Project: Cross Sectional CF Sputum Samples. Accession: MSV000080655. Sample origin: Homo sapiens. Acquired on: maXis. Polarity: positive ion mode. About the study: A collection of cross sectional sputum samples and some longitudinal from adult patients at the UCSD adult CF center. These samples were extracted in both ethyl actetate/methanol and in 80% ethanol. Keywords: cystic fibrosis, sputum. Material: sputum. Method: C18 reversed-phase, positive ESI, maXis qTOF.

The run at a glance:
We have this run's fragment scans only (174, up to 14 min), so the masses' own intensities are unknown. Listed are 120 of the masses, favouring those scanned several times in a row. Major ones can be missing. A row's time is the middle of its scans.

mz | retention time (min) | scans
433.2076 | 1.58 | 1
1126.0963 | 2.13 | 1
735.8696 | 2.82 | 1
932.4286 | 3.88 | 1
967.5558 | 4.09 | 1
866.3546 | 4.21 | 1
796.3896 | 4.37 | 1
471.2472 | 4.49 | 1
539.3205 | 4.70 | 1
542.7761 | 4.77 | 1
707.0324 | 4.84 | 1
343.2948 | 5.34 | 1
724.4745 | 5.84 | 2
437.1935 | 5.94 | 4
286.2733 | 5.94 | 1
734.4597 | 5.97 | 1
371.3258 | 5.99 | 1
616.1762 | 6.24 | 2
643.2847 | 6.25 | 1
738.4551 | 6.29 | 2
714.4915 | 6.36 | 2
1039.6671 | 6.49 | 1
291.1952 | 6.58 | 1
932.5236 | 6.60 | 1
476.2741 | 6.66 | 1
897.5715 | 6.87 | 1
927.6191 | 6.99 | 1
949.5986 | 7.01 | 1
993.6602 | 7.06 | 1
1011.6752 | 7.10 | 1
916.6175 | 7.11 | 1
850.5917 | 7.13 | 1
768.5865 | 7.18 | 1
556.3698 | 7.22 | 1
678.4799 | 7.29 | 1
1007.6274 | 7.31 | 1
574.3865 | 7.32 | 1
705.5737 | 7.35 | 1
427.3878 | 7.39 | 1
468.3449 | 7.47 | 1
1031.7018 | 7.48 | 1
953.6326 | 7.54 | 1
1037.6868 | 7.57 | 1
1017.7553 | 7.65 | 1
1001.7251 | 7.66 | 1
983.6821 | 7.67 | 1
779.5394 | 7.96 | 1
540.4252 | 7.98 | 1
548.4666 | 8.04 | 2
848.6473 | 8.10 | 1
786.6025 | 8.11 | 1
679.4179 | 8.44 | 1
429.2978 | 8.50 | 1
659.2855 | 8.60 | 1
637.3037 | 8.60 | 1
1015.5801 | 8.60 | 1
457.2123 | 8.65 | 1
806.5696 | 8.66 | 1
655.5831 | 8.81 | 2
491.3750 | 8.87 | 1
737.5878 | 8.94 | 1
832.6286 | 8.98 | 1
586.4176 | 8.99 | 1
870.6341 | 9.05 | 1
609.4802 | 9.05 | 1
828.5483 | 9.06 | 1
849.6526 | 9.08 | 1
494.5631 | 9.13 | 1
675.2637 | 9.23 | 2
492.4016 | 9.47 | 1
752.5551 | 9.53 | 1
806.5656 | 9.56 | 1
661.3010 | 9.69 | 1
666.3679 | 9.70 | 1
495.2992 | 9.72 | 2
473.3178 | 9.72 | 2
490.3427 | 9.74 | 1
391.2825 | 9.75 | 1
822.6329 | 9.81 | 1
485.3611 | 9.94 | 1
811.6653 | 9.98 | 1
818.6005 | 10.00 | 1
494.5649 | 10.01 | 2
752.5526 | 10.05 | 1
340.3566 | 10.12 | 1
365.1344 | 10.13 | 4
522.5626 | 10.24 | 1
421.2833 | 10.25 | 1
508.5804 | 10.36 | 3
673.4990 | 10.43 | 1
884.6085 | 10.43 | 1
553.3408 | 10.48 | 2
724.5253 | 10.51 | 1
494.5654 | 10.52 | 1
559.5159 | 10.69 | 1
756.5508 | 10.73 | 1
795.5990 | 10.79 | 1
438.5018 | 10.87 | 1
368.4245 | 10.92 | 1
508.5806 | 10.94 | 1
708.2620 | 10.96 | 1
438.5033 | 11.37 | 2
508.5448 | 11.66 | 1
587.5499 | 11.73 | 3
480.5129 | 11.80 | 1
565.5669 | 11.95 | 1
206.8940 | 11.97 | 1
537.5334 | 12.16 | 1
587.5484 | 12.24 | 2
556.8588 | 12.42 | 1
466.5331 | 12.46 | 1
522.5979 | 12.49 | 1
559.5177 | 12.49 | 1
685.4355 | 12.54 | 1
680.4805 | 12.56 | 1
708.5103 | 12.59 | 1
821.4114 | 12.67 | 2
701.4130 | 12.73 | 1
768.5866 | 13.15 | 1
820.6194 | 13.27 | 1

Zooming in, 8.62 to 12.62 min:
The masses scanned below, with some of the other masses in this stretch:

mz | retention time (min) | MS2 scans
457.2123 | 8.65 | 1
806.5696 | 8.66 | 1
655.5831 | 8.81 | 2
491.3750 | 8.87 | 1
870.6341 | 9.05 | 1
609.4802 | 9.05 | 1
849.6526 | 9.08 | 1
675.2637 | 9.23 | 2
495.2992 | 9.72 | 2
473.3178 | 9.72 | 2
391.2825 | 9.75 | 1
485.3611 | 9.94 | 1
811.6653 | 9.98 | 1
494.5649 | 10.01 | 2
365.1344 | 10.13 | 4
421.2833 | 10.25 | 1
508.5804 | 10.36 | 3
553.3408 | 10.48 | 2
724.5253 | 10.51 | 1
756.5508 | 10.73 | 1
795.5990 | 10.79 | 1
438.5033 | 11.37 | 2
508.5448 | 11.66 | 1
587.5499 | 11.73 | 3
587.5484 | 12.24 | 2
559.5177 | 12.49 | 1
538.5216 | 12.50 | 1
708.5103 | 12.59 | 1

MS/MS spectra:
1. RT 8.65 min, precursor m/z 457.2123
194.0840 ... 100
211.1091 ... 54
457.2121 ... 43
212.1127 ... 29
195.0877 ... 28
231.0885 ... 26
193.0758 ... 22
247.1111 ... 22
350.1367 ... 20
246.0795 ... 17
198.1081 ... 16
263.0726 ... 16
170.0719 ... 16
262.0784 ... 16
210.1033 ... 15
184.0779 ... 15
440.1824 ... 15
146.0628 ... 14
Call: [M+H]+ of C29H24N6; best candidate, uncertain: Sudan Black B, CC1(C)Nc2cccc3c(N=Nc4ccc(N=Nc5ccccc5)c5ccccc45)ccc(c23)N1. (p = 0.56).
Assigned peaks:
  170.0719: C10H8N3+
  193.0758: C13H9N2+
  194.0840: C13H10N2+•
  210.1033: C13H12N3+
  211.1091: C13H13N3+•
  247.1111: C16H13N3+•
  457.2121: C29H25N6+ precursor
Ranked candidates for C29H24N6 [M+H]+:
  Sudan Black B, CC1(C)Nc2cccc3c(N=Nc4ccc(N=Nc5ccccc5)c5ccccc45)ccc(c23)N1 (0.56)
  CC1(C)Nc2cccc3ccc(N=Nc4ccc(N=Nc5ccccc5)c5ccccc45)c(c23)N1 (0.14)
  CC1(C)Nc2cccc3c(N=Nc4c(N=Nc5ccccc5)ccc5ccccc45)ccc(c23)N1 (0.13)
  something else (0.17)

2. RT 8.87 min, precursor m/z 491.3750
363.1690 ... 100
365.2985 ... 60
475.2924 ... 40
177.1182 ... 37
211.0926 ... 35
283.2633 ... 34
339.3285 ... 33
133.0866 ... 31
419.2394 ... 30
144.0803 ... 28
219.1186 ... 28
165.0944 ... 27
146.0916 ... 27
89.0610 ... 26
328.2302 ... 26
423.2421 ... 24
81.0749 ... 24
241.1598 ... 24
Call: Low-mass fragments fit 146.0916 C5H12N3O2+, 144.0803 C10H10N+, 133.0866 C6H13O3+. Commonly read as 133.0866 (polyethylene glycol unit), though other structures fit.

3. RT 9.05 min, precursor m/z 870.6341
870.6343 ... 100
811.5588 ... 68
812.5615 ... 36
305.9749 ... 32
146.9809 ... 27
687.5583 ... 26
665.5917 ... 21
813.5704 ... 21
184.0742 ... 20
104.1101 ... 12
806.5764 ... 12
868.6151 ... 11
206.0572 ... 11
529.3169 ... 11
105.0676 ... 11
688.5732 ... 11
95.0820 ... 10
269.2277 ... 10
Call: Tentative composition C50H90NNaO7P+. (p = 0.57).
Assigned peaks:
  146.9809: C2H5NaO4P+
  269.2277: C20H29+
  688.5732: C41H80NNaO3P+
  811.5588: C47H81NaO7P+ loss of C3H9N
  812.5615: C46H80NNaO7P+ loss of C4H10
  870.6343: C50H90NNaO7P+ precursor

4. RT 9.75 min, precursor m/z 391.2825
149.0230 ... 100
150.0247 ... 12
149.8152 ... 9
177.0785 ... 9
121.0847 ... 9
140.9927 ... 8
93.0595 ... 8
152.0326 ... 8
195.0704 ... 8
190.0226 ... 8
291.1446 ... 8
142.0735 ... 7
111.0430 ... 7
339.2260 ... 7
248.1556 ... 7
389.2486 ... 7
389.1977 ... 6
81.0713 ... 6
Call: [M+H]+ of C24H38O4; a weak lead is Dioctyl Phthalate, CCCCCCCCOC(=O)c1ccccc1C(=O)OCCCCCCCC or something close to it. (p = 0.67). Class: Benzene and substituted derivatives.
Assigned peaks:
  111.0430: C6H7O2+
  149.0230: C8H5O3+
Ranked candidates for C24H38O4 [M+H]+:
  Dioctyl Phthalate, CCCCCCCCOC(=O)c1ccccc1C(=O)OCCCCCCCC (0.04)
  1-O-ethyl 2-O-tetradecyl benzene-1,2-dicarboxylate, CCCCCCCCCCCCCCOC(=O)c1ccccc1C(=O)OCC (0.04)
  2-O-octan-3-yl 1-O-octyl benzene-1,2-dicarboxylate, CCCCCCCCOC(=O)c1ccccc1C(=O)OC(CC)CCCCC (0.04)
  something else (0.88)

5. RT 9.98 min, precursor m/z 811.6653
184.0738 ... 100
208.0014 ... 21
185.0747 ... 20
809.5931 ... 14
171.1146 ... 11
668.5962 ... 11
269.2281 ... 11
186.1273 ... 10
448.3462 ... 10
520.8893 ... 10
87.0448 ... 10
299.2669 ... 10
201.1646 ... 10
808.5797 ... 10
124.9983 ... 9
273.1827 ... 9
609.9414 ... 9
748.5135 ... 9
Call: SM 42:3;O2, C47H91N2O6P, [M+H]+; sphingomyelin by its class-specific fragments.
Assigned peaks:
  87.0448: C4H7O2+
  124.9983: C4HN2O3+
  186.1273: C13H16N+
  201.1646: C15H21+
  269.2281: C20H29+
  668.5962: C44H78NO3+

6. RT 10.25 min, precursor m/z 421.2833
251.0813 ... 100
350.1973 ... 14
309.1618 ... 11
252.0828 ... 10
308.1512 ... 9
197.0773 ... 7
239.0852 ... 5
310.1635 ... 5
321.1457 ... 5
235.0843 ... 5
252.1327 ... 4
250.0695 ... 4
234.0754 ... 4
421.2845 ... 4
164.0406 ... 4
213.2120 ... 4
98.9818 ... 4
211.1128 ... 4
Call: C27H37N2O2+; most likely C27H36N2O2 as [M+H]+. No structure assigned. (p = 0.81).
Assigned peaks:
  251.0813: C15H11N2O2+
  309.1618: C19H21N2O2+
  350.1973: C22H26N2O2+•
  421.2845: C27H37N2O2+ precursor
Ranked candidates for C27H36N2O2 [M+H]+:
  1-(2-ethylhexylamino)-4-(pentylamino)anthracene-9,10-dione, CCCCCNc1ccc(NCC(CC)CCCC)c2c1C(=O)c1ccccc1C2=O (0.38)
  CCCCC(CC)CNc1ccc(NCCC(C)C)c2c1C(=O)c1ccccc1C2=O (0.21)
  something else (0.41)

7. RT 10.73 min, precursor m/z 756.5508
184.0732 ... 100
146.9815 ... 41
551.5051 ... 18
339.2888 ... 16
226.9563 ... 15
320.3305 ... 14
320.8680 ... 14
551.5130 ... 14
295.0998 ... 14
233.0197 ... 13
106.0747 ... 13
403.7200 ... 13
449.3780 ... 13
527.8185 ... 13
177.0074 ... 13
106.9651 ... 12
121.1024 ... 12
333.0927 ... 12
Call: Likely the lipid PC 34:3 (C42H78NO8P, [M+H]+). (p = 0.74).
Assigned peaks:
  233.0197: C8H10O6P+
  320.3305: C22H42N+
  339.2888: C21H39O3+
  551.5051: C35H67O4+

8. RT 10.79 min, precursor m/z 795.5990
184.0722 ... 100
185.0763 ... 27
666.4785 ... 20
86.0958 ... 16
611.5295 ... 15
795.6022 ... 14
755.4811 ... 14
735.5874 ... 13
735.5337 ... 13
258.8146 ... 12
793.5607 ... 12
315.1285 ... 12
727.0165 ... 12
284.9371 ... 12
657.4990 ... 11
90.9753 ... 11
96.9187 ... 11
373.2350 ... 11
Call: Tentative composition C45H84N2O7P+.

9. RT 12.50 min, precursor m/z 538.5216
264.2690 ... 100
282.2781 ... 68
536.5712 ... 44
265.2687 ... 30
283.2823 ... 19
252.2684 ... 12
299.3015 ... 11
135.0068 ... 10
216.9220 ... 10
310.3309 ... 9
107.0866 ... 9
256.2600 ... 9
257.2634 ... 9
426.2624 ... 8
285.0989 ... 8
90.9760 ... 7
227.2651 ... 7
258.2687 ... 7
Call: Lipid: Cer 18:1;O2/16:0 (C34H67NO3, [M+H]+). Double-bond positions are not determined.
Assigned peaks:
  107.0866: C8H11+
  252.2684: C17H34N+
  264.2690: C18H34N+
  282.2781: C18H36NO+

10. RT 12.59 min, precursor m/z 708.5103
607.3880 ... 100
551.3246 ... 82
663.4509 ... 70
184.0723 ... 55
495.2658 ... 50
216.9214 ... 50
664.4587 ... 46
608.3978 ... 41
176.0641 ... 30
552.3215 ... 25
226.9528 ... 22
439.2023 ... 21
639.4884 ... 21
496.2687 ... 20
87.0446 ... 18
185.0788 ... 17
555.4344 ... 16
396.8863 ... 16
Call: Mass differences fit C2H7N to 663.4509. Low-mass fragments fit 87.0446 C4H7O2+.

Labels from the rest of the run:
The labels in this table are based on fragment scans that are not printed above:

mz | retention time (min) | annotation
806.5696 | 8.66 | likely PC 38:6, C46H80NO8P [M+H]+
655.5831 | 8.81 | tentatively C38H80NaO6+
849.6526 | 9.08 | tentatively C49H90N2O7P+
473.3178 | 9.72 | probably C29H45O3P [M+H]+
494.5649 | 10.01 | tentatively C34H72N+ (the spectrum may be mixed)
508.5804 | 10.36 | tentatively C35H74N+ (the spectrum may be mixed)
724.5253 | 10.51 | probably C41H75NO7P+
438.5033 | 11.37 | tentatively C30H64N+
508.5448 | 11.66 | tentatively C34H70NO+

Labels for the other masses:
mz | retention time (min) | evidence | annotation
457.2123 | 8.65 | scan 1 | tentatively Sudan Black B, C29H24N6 [M+H]+, usually a lab contaminant
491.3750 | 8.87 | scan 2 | unknown
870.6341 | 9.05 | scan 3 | tentatively C50H90NNaO7P+
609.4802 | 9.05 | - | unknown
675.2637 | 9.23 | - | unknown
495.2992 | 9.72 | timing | probably [M+Na]+ of the molecule that gives 473.3178 (C29H45O3P)
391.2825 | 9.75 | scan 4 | tentatively Dioctyl Phthalate or an isomer, C24H38O4 [M+H]+, usually a lab contaminant
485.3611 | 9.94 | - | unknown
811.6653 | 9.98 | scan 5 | SM 42:3;O2, C47H91N2O6P [M+H]+
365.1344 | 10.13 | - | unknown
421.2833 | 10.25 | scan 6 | probably C27H36N2O2 [M+H]+
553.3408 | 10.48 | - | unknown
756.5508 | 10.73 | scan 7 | likely PC 34:3, C42H78NO8P [M+H]+
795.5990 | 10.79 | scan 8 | tentatively C45H84N2O7P+
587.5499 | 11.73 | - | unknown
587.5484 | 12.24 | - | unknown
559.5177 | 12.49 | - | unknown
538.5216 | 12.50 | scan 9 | Cer 18:1;O2/16:0, C34H67NO3 [M+H]+
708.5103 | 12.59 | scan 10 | unknown

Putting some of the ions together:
- At 9.72 min, 2 masses probably come from one molecule, C29H45O3P: 473.3178 [M+H]+ and 495.2992 [M+Na]+.